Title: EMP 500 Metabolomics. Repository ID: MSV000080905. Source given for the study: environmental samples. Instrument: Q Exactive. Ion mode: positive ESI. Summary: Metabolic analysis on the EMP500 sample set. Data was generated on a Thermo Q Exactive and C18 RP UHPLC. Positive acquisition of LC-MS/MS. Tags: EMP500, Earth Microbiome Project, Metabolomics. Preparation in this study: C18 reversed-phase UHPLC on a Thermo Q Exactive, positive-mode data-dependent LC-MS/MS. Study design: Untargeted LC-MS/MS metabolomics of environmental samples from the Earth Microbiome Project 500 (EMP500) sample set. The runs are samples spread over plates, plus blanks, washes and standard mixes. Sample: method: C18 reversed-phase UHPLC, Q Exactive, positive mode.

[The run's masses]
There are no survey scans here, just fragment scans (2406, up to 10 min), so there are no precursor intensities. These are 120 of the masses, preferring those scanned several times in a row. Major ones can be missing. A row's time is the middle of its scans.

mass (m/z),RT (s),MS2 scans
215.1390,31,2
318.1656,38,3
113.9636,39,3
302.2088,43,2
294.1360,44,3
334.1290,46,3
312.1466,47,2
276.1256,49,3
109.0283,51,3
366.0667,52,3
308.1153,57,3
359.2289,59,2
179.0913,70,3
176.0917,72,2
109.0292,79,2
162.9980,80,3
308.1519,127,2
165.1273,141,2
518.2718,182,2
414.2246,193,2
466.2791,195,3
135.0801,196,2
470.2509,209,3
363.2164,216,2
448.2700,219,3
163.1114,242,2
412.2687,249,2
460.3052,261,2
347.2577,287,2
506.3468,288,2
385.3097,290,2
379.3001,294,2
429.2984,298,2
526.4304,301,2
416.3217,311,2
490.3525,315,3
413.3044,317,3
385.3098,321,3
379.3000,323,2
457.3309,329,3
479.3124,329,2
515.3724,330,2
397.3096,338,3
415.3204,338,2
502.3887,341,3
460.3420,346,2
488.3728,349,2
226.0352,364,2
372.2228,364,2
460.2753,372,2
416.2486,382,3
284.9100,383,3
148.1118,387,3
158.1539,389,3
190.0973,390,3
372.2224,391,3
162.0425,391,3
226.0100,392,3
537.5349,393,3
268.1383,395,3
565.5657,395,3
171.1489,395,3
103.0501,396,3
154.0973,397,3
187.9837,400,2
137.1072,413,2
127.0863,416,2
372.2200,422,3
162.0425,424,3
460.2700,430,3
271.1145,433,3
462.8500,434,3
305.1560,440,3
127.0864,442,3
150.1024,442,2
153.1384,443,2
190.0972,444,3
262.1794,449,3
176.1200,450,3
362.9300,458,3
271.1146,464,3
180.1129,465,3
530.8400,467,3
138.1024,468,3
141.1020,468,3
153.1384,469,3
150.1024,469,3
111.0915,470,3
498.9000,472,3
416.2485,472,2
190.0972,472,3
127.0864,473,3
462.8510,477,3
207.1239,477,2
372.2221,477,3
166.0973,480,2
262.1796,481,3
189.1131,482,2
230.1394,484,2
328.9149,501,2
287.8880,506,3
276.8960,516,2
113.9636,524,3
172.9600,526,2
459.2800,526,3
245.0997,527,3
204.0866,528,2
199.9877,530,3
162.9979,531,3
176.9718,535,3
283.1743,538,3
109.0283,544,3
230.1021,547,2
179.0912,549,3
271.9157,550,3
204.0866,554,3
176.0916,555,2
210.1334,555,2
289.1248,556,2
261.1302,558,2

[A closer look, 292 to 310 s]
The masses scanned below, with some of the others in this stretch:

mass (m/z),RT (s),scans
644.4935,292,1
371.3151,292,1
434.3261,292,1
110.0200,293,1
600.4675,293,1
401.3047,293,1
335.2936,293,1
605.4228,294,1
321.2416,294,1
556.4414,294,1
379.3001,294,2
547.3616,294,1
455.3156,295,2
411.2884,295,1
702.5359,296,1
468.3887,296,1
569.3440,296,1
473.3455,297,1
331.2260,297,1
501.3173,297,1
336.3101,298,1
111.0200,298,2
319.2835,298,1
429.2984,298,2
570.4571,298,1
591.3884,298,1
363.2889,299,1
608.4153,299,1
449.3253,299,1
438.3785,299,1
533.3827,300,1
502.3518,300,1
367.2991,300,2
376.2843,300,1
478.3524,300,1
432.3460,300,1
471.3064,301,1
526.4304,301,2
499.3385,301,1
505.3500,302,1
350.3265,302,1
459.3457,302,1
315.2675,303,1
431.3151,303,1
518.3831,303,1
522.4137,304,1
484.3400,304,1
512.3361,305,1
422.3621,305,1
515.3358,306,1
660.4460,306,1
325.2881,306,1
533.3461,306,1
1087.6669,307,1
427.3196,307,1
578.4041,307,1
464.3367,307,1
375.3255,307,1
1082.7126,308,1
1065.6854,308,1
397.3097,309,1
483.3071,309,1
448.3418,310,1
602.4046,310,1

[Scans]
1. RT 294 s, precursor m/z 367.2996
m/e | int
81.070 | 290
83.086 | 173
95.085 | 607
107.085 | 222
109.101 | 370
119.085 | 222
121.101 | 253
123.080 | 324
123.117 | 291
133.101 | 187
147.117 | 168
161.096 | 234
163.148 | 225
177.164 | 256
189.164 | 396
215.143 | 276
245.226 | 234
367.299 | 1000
The ion is C26H39O+.
Peaks:
m/z 367.299 precursor
m/z 245.226 C18H29+
m/z 215.143 C15H19O+
m/z 189.164 C14H21+
m/z 177.164 C13H21+
m/z 163.148 C12H19+
m/z 161.096 C11H13O+
m/z 147.117 C11H15+
m/z 133.101 C10H13+
m/z 123.117 C9H15+
m/z 123.080 C8H11O+
m/z 121.101 C9H13+
m/z 119.085 C9H11+
m/z 109.101 C8H13+
m/z 107.085 C8H11+
m/z 95.085 C7H11+
m/z 83.086 C6H11+
m/z 81.070 C6H9+

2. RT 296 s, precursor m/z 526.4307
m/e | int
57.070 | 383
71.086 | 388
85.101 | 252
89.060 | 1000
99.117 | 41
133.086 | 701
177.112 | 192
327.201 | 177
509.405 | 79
[M+NH4]+ of C27H56O8; a weak lead is CCCCCCCCCCCCCOCCOCCOCCOCCOCCOCCOCCO or something close to it. Likely class: Organooxygen compounds.
Peaks:
m/z 509.405 C27H57O8+ (loss of NH3)
m/z 327.201 C14H31O8+
m/z 99.117 C7H15+
m/z 85.101 C6H13+
m/z 71.086 C5H11+
m/z 57.070 C4H9+

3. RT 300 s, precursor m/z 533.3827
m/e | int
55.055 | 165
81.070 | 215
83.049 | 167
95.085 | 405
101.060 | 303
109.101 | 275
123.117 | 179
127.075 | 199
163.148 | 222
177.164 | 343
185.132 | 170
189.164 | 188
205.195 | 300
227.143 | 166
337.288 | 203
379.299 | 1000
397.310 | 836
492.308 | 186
The ion is C32H53O6+.
Peaks:
m/z 397.310 C27H41O2+
m/z 337.288 C25H37+
m/z 227.143 C16H19O+
m/z 205.195 C15H25+
m/z 189.164 C14H21+
m/z 185.132 C14H17+
m/z 177.164 C13H21+
m/z 163.148 C12H19+
m/z 127.075 C7H11O2+
m/z 123.117 C9H15+
m/z 109.101 C8H13+
m/z 101.060 C5H9O2+
m/z 95.085 C7H11+
m/z 83.049 C5H7O+
m/z 81.070 C6H9+
m/z 55.055 C4H7+

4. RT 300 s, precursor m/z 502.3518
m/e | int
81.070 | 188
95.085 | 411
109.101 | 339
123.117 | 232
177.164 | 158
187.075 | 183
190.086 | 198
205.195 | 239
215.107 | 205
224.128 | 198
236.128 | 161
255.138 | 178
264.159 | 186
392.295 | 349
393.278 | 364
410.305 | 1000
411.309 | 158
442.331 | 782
The ion is C30H48NO5+.
Peaks:
m/z 442.331 C28H44NO3+ (loss of C2H4O2)
m/z 410.305 C27H40NO2+ (loss of C3H8O3)
m/z 393.278 C27H37O2+
m/z 392.295 C27H38NO+
m/z 264.159 C15H22NO3+
m/z 255.138 C17H19O2+
m/z 236.128 C13H18NO3+
m/z 224.128 C12H18NO3+
m/z 215.107 C14H15O2+
m/z 205.195 C15H25+
m/z 190.086 C11H12NO2+
m/z 187.075 C12H11O2+
m/z 177.164 C13H21+
m/z 123.117 C9H15+
m/z 109.101 C8H13+
m/z 95.085 C7H11+
m/z 81.070 C6H9+

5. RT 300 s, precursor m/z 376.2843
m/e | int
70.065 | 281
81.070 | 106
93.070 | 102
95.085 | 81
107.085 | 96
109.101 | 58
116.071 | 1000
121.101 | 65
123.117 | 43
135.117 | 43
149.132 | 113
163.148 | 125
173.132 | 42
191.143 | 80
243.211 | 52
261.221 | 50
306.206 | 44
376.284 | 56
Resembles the [M+H]+ spectrum of FA 18:3 amide of norvaline (m/z 378.3003); the precursor differs by -H2. 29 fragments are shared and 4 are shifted. Formula C23H37NO3, [M+H]+. Most simply two fewer hydrogens (one more ring or double bond), position undetermined. The scaffold is a hypothesis.
Peaks:
m/z 376.284 precursor
m/z 261.221 C18H29O+
m/z 243.211 C18H27+
m/z 173.132 C13H17+
m/z 163.148 C12H19+
m/z 149.132 C11H17+
m/z 135.117 C10H15+
m/z 123.117 C9H15+
m/z 121.101 C9H13+
m/z 116.071 C5H10NO2+
m/z 109.101 C8H13+
m/z 107.085 C8H11+
m/z 95.085 C7H11+
m/z 93.070 C7H9+
m/z 81.070 C6H9+
m/z 70.065 C4H8N+

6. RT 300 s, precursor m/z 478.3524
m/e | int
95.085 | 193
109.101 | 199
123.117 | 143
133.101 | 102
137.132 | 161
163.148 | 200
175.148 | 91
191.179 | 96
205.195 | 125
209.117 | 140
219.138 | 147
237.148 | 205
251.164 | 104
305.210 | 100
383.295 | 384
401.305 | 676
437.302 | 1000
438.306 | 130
Ion C28H48NO5+, likely [M+NH4]+ of C28H44O5; structure open.
Peaks:
m/z 401.305 C26H41O3+ (loss of C2H7NO2)
m/z 383.295 C26H39O2+
m/z 305.210 C19H29O3+
m/z 251.164 C15H23O3+
m/z 237.148 C14H21O3+
m/z 219.138 C14H19O2+
m/z 209.117 C12H17O3+
m/z 205.195 C15H25+
m/z 191.179 C14H23+
m/z 175.148 C13H19+
m/z 163.148 C12H19+
m/z 137.132 C10H17+
m/z 133.101 C10H13+
m/z 123.117 C9H15+
m/z 109.101 C8H13+
m/z 95.085 C7H11+

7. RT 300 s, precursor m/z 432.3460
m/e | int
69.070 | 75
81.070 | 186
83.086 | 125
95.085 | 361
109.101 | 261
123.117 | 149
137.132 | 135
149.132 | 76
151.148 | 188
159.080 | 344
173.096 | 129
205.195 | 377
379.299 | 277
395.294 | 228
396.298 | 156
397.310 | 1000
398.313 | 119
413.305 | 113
Ion C27H46NO3+, likely [M+NH4]+ of C27H42O3; structure open.
Peaks:
m/z 397.310 C27H41O2+ (loss of H2O + NH3)
m/z 379.299 C27H39O+ (loss of 2 H2O + NH3)
m/z 205.195 C15H25+
m/z 173.096 C12H13O+
m/z 159.080 C11H11O+
m/z 151.148 C11H19+
m/z 149.132 C11H17+
m/z 137.132 C10H17+
m/z 123.117 C9H15+
m/z 109.101 C8H13+
m/z 95.085 C7H11+
m/z 83.086 C6H11+
m/z 81.070 C6H9+
m/z 69.070 C5H9+

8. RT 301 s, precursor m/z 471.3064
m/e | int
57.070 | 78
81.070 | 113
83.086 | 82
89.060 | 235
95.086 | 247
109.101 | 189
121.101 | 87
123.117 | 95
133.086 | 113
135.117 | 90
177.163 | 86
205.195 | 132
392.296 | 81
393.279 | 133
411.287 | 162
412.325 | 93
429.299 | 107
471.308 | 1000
The ion is C27H44NaO5+. This ion alone may not settle the call.
Peaks:
m/z 471.308 precursor
m/z 411.287 C25H40NaO3+ (loss of C2H4O2)
m/z 393.279 C27H37O2+
m/z 205.195 C15H25+
m/z 177.163 C13H21+
m/z 135.117 C10H15+
m/z 123.117 C9H15+
m/z 121.101 C9H13+
m/z 109.101 C8H13+
m/z 95.086 C7H11+
m/z 83.086 C6H11+
m/z 81.070 C6H9+
m/z 57.070 C4H9+

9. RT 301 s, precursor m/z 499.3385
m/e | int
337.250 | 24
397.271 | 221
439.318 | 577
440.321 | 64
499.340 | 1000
Ion C29H48NaO5+, likely [M+Na]+ of C29H48O5; structure open.
Peaks:
m/z 499.340 precursor
m/z 439.318 C27H44NaO3+ (loss of C2H4O2)
m/z 397.271 C24H38NaO3+
m/z 337.250 C22H34NaO+

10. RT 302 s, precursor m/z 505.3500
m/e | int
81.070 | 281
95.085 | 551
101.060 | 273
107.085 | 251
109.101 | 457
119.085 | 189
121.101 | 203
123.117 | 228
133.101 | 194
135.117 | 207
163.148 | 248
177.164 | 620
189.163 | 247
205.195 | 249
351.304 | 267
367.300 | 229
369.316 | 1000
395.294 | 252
Ion formula probably C30H49O6+.
Peaks:
m/z 395.294 C27H39O2+
m/z 369.316 C26H41O+
m/z 367.300 C26H39O+
m/z 351.304 C26H39+
m/z 205.195 C15H25+
m/z 189.163 C14H21+
m/z 177.164 C13H21+
m/z 163.148 C12H19+
m/z 135.117 C10H15+
m/z 133.101 C10H13+
m/z 123.117 C9H15+
m/z 121.101 C9H13+
m/z 119.085 C9H11+
m/z 109.101 C8H13+
m/z 107.085 C8H11+
m/z 101.060 C5H9O2+
m/z 95.085 C7H11+
m/z 81.070 C6H9+

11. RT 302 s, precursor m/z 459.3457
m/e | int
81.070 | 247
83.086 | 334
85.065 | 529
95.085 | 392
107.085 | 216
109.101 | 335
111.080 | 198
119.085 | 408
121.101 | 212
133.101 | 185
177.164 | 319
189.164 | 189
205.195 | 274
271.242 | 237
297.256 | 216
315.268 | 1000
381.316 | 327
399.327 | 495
The ion is C29H47O4+.
Peaks:
m/z 399.327 C27H43O2+ (loss of C2H4O2)
m/z 381.316 C27H41O+ (loss of C2H6O3)
m/z 315.268 C22H35O+
m/z 297.256 C22H33+
m/z 271.242 C20H31+
m/z 205.195 C15H25+
m/z 189.164 C14H21+
m/z 177.164 C13H21+
m/z 133.101 C10H13+
m/z 121.101 C9H13+
m/z 119.085 C9H11+
m/z 111.080 C7H11O+
m/z 109.101 C8H13+
m/z 107.085 C8H11+
m/z 95.085 C7H11+
m/z 85.065 C5H9O+
m/z 83.086 C6H11+
m/z 81.070 C6H9+

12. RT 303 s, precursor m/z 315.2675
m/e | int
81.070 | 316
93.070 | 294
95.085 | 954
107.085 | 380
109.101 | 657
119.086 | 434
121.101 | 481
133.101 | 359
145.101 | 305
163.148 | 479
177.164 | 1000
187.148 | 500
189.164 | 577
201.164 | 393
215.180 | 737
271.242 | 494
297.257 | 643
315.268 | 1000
The ion is C22H35O+. Likely class: Steroids and steroid derivatives. Possibly formed in the source.
Peaks:
m/z 315.268 precursor
m/z 297.257 C22H33+ (loss of H2O)
m/z 271.242 C20H31+ (loss of C2H4O)
m/z 215.180 C16H23+
m/z 201.164 C15H21+
m/z 189.164 C14H21+
m/z 187.148 C14H19+
m/z 177.164 C13H21+
m/z 163.148 C12H19+
m/z 145.101 C11H13+
m/z 133.101 C10H13+
m/z 121.101 C9H13+
m/z 119.086 C9H11+
m/z 109.101 C8H13+
m/z 107.085 C8H11+
m/z 95.085 C7H11+
m/z 93.070 C7H9+
m/z 81.070 C6H9+

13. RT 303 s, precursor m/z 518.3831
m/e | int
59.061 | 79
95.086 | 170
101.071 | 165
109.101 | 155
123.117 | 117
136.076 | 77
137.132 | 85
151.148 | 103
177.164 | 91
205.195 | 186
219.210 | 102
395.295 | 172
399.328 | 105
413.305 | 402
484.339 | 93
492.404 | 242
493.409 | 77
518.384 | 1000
Ion C31H52NO5+, likely [M+NH4]+ of C31H48O5; structure open.
Peaks:
m/z 518.384 precursor
m/z 413.305 C27H41O3+
m/z 219.210 C16H27+
m/z 205.195 C15H25+
m/z 177.164 C13H21+
m/z 151.148 C11H19+
m/z 137.132 C10H17+
m/z 123.117 C9H15+
m/z 109.101 C8H13+
m/z 95.086 C7H11+

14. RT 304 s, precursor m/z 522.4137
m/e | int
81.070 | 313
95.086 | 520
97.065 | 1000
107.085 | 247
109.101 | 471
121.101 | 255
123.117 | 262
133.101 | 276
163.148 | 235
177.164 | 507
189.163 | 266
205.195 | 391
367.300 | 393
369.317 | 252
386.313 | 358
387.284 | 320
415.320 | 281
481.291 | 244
Ion C31H56NO5+, likely [M+NH4]+ of C31H52O5; structure open. This scan alone may not settle the call.
Peaks:
m/z 205.195 C15H25+
m/z 189.163 C14H21+
m/z 177.164 C13H21+
m/z 163.148 C12H19+
m/z 133.101 C10H13+
m/z 123.117 C9H15+
m/z 121.101 C9H13+
m/z 109.101 C8H13+
m/z 107.085 C8H11+
m/z 97.065 C6H9O+
m/z 95.086 C7H11+
m/z 81.070 C6H9+

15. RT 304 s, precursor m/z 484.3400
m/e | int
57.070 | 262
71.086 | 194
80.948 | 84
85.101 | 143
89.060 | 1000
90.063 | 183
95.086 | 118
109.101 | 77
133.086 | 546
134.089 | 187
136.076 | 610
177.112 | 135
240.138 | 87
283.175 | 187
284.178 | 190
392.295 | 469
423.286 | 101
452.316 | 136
Neutral losses: CH4O to 452.316. Small ions: 136.076 C8H10NO+, 133.086 C6H13O3+, 109.101 C8H13+, 95.086 C7H11+, 89.060 C4H9O2+, 85.101 C6H13+, 71.086 C5H11+, 57.070 C4H9+. Possible markers: 136.076 (tyrosine immonium), 133.086 (polyethylene glycol unit), 89.060 (polyethylene glycol unit).

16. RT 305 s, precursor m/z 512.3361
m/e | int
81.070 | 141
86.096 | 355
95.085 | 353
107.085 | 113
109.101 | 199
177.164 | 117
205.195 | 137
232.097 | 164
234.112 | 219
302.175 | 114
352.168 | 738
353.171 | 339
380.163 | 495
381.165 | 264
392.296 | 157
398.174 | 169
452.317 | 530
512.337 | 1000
Ion C31H46NO5+, likely [M+H]+ of C31H45NO5; structure open.
Peaks:
m/z 512.337 precursor
m/z 452.317 C29H42NO3+ (loss of C2H4O2)
m/z 392.296 C27H38NO+
m/z 352.168 C22H24O4+•
m/z 302.175 C18H24NO3+
m/z 234.112 C13H16NO3+
m/z 232.097 C13H14NO3+
m/z 205.195 C15H25+
m/z 177.164 C13H21+
m/z 109.101 C8H13+
m/z 107.085 C8H11+
m/z 95.085 C7H11+
m/z 86.096 C5H12N+
m/z 81.070 C6H9+

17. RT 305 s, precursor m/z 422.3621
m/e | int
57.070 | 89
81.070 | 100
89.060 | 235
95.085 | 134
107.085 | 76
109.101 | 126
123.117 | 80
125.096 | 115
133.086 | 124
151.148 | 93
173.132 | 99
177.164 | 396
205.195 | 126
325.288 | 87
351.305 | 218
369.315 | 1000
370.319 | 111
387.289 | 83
Ion C26H48NO3+, likely [M+NH4]+ of C26H44O3; structure open.
Peaks:
m/z 369.315 C26H41O+ (loss of 2 H2O + NH3)
m/z 351.305 C26H39+
m/z 325.288 C24H37+
m/z 205.195 C15H25+
m/z 177.164 C13H21+
m/z 173.132 C13H17+
m/z 151.148 C11H19+
m/z 125.096 C8H13O+
m/z 123.117 C9H15+
m/z 109.101 C8H13+
m/z 107.085 C8H11+
m/z 95.085 C7H11+
m/z 81.070 C6H9+
m/z 57.070 C4H9+

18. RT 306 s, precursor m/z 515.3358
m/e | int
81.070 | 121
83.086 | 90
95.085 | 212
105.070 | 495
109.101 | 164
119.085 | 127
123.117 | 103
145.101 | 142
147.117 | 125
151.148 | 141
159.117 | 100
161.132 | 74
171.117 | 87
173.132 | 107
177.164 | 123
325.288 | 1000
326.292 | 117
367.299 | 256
The ion is C31H47O6+.
Peaks:
m/z 367.299 C26H39O+
m/z 325.288 C24H37+
m/z 177.164 C13H21+
m/z 173.132 C13H17+
m/z 171.117 C13H15+
m/z 161.132 C12H17+
m/z 159.117 C12H15+
m/z 151.148 C11H19+
m/z 147.117 C11H15+
m/z 145.101 C11H13+
m/z 123.117 C9H15+
m/z 119.085 C9H11+
m/z 109.101 C8H13+
m/z 105.070 C8H9+
m/z 95.085 C7H11+
m/z 83.086 C6H11+
m/z 81.070 C6H9+

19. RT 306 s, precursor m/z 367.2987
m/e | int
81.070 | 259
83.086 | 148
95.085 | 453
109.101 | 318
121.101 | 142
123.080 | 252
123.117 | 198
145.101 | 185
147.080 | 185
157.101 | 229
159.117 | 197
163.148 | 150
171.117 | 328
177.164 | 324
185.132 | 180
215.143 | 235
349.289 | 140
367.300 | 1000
The ion is C26H39O+.
Peaks:
m/z 367.300 precursor
m/z 349.289 C26H37+ (loss of H2O)
m/z 215.143 C15H19O+
m/z 185.132 C14H17+
m/z 177.164 C13H21+
m/z 171.117 C13H15+
m/z 163.148 C12H19+
m/z 159.117 C12H15+
m/z 157.101 C12H13+
m/z 147.080 C10H11O+
m/z 145.101 C11H13+
m/z 123.117 C9H15+
m/z 123.080 C8H11O+
m/z 121.101 C9H13+
m/z 109.101 C8H13+
m/z 95.085 C7H11+
m/z 83.086 C6H11+
m/z 81.070 C6H9+

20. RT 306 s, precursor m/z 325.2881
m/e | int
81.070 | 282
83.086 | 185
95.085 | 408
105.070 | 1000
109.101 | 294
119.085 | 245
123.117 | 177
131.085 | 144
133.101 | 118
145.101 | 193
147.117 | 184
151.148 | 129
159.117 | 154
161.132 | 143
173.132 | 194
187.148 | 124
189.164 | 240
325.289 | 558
The ion is C24H37+.
Peaks:
m/z 325.289 precursor
m/z 189.164 C14H21+
m/z 187.148 C14H19+
m/z 173.132 C13H17+
m/z 161.132 C12H17+
m/z 159.117 C12H15+
m/z 151.148 C11H19+
m/z 147.117 C11H15+
m/z 145.101 C11H13+
m/z 133.101 C10H13+
m/z 131.085 C10H11+
m/z 123.117 C9H15+
m/z 119.085 C9H11+
m/z 109.101 C8H13+
m/z 105.070 C8H9+
m/z 95.085 C7H11+
m/z 83.086 C6H11+
m/z 81.070 C6H9+

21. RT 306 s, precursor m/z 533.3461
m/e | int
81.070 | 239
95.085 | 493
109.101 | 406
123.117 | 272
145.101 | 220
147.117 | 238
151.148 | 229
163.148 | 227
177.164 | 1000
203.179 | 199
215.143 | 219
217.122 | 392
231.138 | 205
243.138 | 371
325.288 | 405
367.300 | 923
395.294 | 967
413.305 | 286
Ion C31H49O7+, likely [M+H]+ of C31H48O7; structure open.
Peaks:
m/z 413.305 C27H41O3+
m/z 395.294 C27H39O2+
m/z 367.300 C26H39O+
m/z 325.288 C24H37+
m/z 243.138 C16H19O2+
m/z 231.138 C15H19O2+
m/z 217.122 C14H17O2+
m/z 215.143 C15H19O+
m/z 203.179 C15H23+
m/z 177.164 C13H21+
m/z 163.148 C12H19+
m/z 151.148 C11H19+
m/z 147.117 C11H15+
m/z 145.101 C11H13+
m/z 123.117 C9H15+
m/z 109.101 C8H13+
m/z 95.085 C7H11+
m/z 81.070 C6H9+

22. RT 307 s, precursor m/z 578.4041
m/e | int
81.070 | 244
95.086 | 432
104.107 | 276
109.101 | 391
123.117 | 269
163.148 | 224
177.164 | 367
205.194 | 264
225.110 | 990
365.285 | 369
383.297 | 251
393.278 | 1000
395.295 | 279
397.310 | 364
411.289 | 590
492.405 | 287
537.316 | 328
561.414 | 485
Neutral losses: C3H2O3 to 492.405. Small ions: 163.148 C12H19+, 123.117 C9H15+, 109.101 C8H13+, 104.107 C5H14NO+, 95.086 C7H11+, 81.070 C6H9+. Possible markers: 104.107 (choline).

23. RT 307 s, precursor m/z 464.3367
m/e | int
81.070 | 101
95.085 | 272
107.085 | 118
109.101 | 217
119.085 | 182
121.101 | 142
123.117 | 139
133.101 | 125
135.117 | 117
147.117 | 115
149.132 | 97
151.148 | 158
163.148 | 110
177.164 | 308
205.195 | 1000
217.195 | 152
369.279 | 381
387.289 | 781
Ion C27H46NO5+, likely [M+NH4]+ of C27H42O5; structure open.
Peaks:
m/z 387.289 C25H39O3+ (loss of C2H7NO2)
m/z 369.279 C25H37O2+
m/z 217.195 C16H25+
m/z 205.195 C15H25+
m/z 177.164 C13H21+
m/z 163.148 C12H19+
m/z 151.148 C11H19+
m/z 149.132 C11H17+
m/z 147.117 C11H15+
m/z 135.117 C10H15+
m/z 133.101 C10H13+
m/z 123.117 C9H15+
m/z 121.101 C9H13+
m/z 119.085 C9H11+
m/z 109.101 C8H13+
m/z 107.085 C8H11+
m/z 95.085 C7H11+
m/z 81.070 C6H9+

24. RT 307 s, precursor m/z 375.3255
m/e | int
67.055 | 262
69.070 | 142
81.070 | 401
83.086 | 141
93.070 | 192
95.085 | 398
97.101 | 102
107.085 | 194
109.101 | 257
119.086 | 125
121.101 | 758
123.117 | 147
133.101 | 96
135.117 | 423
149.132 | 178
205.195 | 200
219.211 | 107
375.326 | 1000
The ion is C25H43O2+.
Peaks:
m/z 375.326 precursor
m/z 219.211 C16H27+
m/z 205.195 C15H25+
m/z 149.132 C11H17+
m/z 135.117 C10H15+
m/z 133.101 C10H13+
m/z 123.117 C9H15+
m/z 121.101 C9H13+
m/z 119.086 C9H11+
m/z 109.101 C8H13+
m/z 107.085 C8H11+
m/z 97.101 C7H13+
m/z 95.085 C7H11+
m/z 93.070 C7H9+
m/z 83.086 C6H11+
m/z 81.070 C6H9+
m/z 69.070 C5H9+
m/z 67.055 C5H7+

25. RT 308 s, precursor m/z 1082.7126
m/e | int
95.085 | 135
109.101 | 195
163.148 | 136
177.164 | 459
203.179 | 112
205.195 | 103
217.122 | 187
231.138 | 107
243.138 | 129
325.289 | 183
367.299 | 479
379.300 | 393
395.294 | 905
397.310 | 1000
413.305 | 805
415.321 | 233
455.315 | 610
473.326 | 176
Appears at about the same time as scan 21, and the two masses fit one molecule, C31H48O7, as [M+H]+ there and [2M+NH4]+ here. So this ion is probably C62H100NO14+.
Peaks:
m/z 473.326 C29H45O5+
m/z 455.315 C29H43O4+
m/z 415.321 C27H43O3+
m/z 413.305 C27H41O3+
m/z 397.310 C27H41O2+
m/z 395.294 C27H39O2+
m/z 379.300 C27H39O+
m/z 367.299 C26H39O+
m/z 325.289 C24H37+
m/z 243.138 C16H19O2+
m/z 231.138 C15H19O2+
m/z 217.122 C14H17O2+
m/z 205.195 C15H25+
m/z 203.179 C15H23+
m/z 177.164 C13H21+
m/z 163.148 C12H19+
m/z 109.101 C8H13+
m/z 95.085 C7H11+

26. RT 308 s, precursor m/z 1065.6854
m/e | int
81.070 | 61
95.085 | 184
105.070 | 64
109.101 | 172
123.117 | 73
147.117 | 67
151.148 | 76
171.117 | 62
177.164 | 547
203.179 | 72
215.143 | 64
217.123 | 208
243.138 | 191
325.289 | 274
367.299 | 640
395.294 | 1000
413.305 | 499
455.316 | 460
Elutes with scan 21, and together they fit one molecule, C31H48O7, as [M+H]+ there and [2M+H]+ here. So this ion is probably C62H97O14+.
Peaks:
m/z 455.316 C29H43O4+
m/z 413.305 C27H41O3+
m/z 395.294 C27H39O2+
m/z 367.299 C26H39O+
m/z 325.289 C24H37+
m/z 243.138 C16H19O2+
m/z 217.123 C14H17O2+
m/z 215.143 C15H19O+
m/z 203.179 C15H23+
m/z 177.164 C13H21+
m/z 171.117 C13H15+
m/z 151.148 C11H19+
m/z 147.117 C11H15+
m/z 123.117 C9H15+
m/z 109.101 C8H13+
m/z 105.070 C8H9+
m/z 95.085 C7H11+
m/z 81.070 C6H9+

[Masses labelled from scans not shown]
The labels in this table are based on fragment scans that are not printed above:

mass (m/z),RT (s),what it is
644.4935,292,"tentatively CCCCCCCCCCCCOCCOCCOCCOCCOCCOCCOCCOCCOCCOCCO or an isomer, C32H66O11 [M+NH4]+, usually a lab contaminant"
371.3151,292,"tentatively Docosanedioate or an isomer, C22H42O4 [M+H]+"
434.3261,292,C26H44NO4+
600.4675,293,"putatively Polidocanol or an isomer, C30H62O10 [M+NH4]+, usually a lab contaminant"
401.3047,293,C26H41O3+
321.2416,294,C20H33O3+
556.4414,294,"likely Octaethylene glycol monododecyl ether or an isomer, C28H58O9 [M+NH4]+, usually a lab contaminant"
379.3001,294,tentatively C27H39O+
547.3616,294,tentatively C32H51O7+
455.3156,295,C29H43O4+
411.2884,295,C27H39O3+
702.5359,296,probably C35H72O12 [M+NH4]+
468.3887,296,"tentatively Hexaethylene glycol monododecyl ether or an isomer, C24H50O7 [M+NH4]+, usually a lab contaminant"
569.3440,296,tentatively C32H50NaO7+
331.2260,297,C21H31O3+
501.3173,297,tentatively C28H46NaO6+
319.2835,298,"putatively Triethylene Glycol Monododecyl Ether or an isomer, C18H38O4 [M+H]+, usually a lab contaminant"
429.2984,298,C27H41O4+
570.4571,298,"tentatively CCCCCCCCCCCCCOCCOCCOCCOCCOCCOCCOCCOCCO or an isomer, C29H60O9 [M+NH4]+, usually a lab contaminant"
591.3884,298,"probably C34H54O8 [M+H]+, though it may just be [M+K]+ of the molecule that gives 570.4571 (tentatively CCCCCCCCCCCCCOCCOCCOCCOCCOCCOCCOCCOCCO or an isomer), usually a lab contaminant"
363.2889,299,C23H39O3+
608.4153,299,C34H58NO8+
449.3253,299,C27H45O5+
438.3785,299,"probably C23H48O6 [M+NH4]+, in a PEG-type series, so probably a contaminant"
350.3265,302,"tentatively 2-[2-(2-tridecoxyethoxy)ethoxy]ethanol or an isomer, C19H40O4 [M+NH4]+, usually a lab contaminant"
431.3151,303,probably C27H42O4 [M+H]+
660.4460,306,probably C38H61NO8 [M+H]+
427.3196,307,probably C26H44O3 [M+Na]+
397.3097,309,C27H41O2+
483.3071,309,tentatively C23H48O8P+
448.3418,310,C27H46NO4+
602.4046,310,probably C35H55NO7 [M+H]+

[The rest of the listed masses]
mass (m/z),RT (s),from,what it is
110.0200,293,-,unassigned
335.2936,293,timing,probably [M+H-2H2O]+ of the molecule that gives 371.3151 (tentatively Docosanedioate or an isomer)
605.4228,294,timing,"probably [M+Na]+ of the molecule that gives 600.4675 (putatively Polidocanol or an isomer), usually a lab contaminant"
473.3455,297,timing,"probably [M+Na]+ of the molecule that gives 468.3887 (tentatively Hexaethylene glycol monododecyl ether or an isomer), usually a lab contaminant"
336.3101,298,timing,"probably [M+NH4]+ of the molecule that gives 319.2835 (putatively Triethylene Glycol Monododecyl Ether or an isomer), usually a lab contaminant"
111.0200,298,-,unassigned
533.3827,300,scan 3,C32H53O6+
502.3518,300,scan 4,C30H48NO5+
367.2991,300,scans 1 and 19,C26H39O+
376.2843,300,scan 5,probably C23H37NO3 [M+H]+
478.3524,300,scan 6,probably C28H44O5 [M+NH4]+
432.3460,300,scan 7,probably C27H42O3 [M+NH4]+
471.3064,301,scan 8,probably C27H44NaO5+
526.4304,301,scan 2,"tentatively CCCCCCCCCCCCCOCCOCCOCCOCCOCCOCCOCCO or an isomer, C27H56O8 [M+NH4]+, usually a lab contaminant"
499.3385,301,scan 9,probably C29H48O5 [M+Na]+
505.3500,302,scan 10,tentatively C30H49O6+
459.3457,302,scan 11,C29H47O4+
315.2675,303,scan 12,C22H35O+
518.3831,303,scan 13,probably C31H48O5 [M+NH4]+
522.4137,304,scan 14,probably C31H52O5 [M+NH4]+
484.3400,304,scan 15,unassigned
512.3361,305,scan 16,probably C31H45NO5 [M+H]+
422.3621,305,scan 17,probably C26H44O3 [M+NH4]+
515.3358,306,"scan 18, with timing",probably [M+H-H2O]+ of the molecule that gives 533.3461 (C31H48O7)
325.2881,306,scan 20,C24H37+
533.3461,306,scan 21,probably C31H48O7 [M+H]+
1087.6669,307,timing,probably [2M+Na]+ of the molecule that gives 533.3461 (C31H48O7)
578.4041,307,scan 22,unassigned
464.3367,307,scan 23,probably C27H42O5 [M+NH4]+
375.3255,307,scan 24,C25H43O2+
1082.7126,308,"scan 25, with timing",probably [2M+NH4]+ of the molecule that gives 533.3461 (C31H48O7)
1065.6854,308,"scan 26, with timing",probably [2M+H]+ of the molecule that gives 533.3461 (C31H48O7)

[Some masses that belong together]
- At 292 s, 2 masses probably come from one molecule, tentatively Docosanedioate or an isomer (C22H42O4): 371.3151 [M+H]+ and 335.2936 [M+H-2H2O]+.
- At 293 s, 2 masses probably come from one molecule, putatively Polidocanol or an isomer (C30H62O10), usually a lab contaminant: 600.4675 [M+NH4]+ and 605.4228 [M+Na]+.
- At 296 s, 2 masses probably come from one molecule, tentatively Hexaethylene glycol monododecyl ether or an isomer (C24H50O7), usually a lab contaminant: 468.3887 [M+NH4]+ and 473.3455 [M+Na]+.
- At 298 s, 2 masses probably come from one molecule, putatively Triethylene Glycol Monododecyl Ether or an isomer (C18H38O4), usually a lab contaminant: 319.2835 [M+H]+ and 336.3101 [M+NH4]+.
- At 306 s, 5 masses probably come from one molecule, C31H48O7: 533.3461 [M+H]+, 515.3358 [M+H-H2O]+, 1065.6854 [2M+H]+, 1087.6669 [2M+Na]+ and 1082.7126 [2M+NH4]+.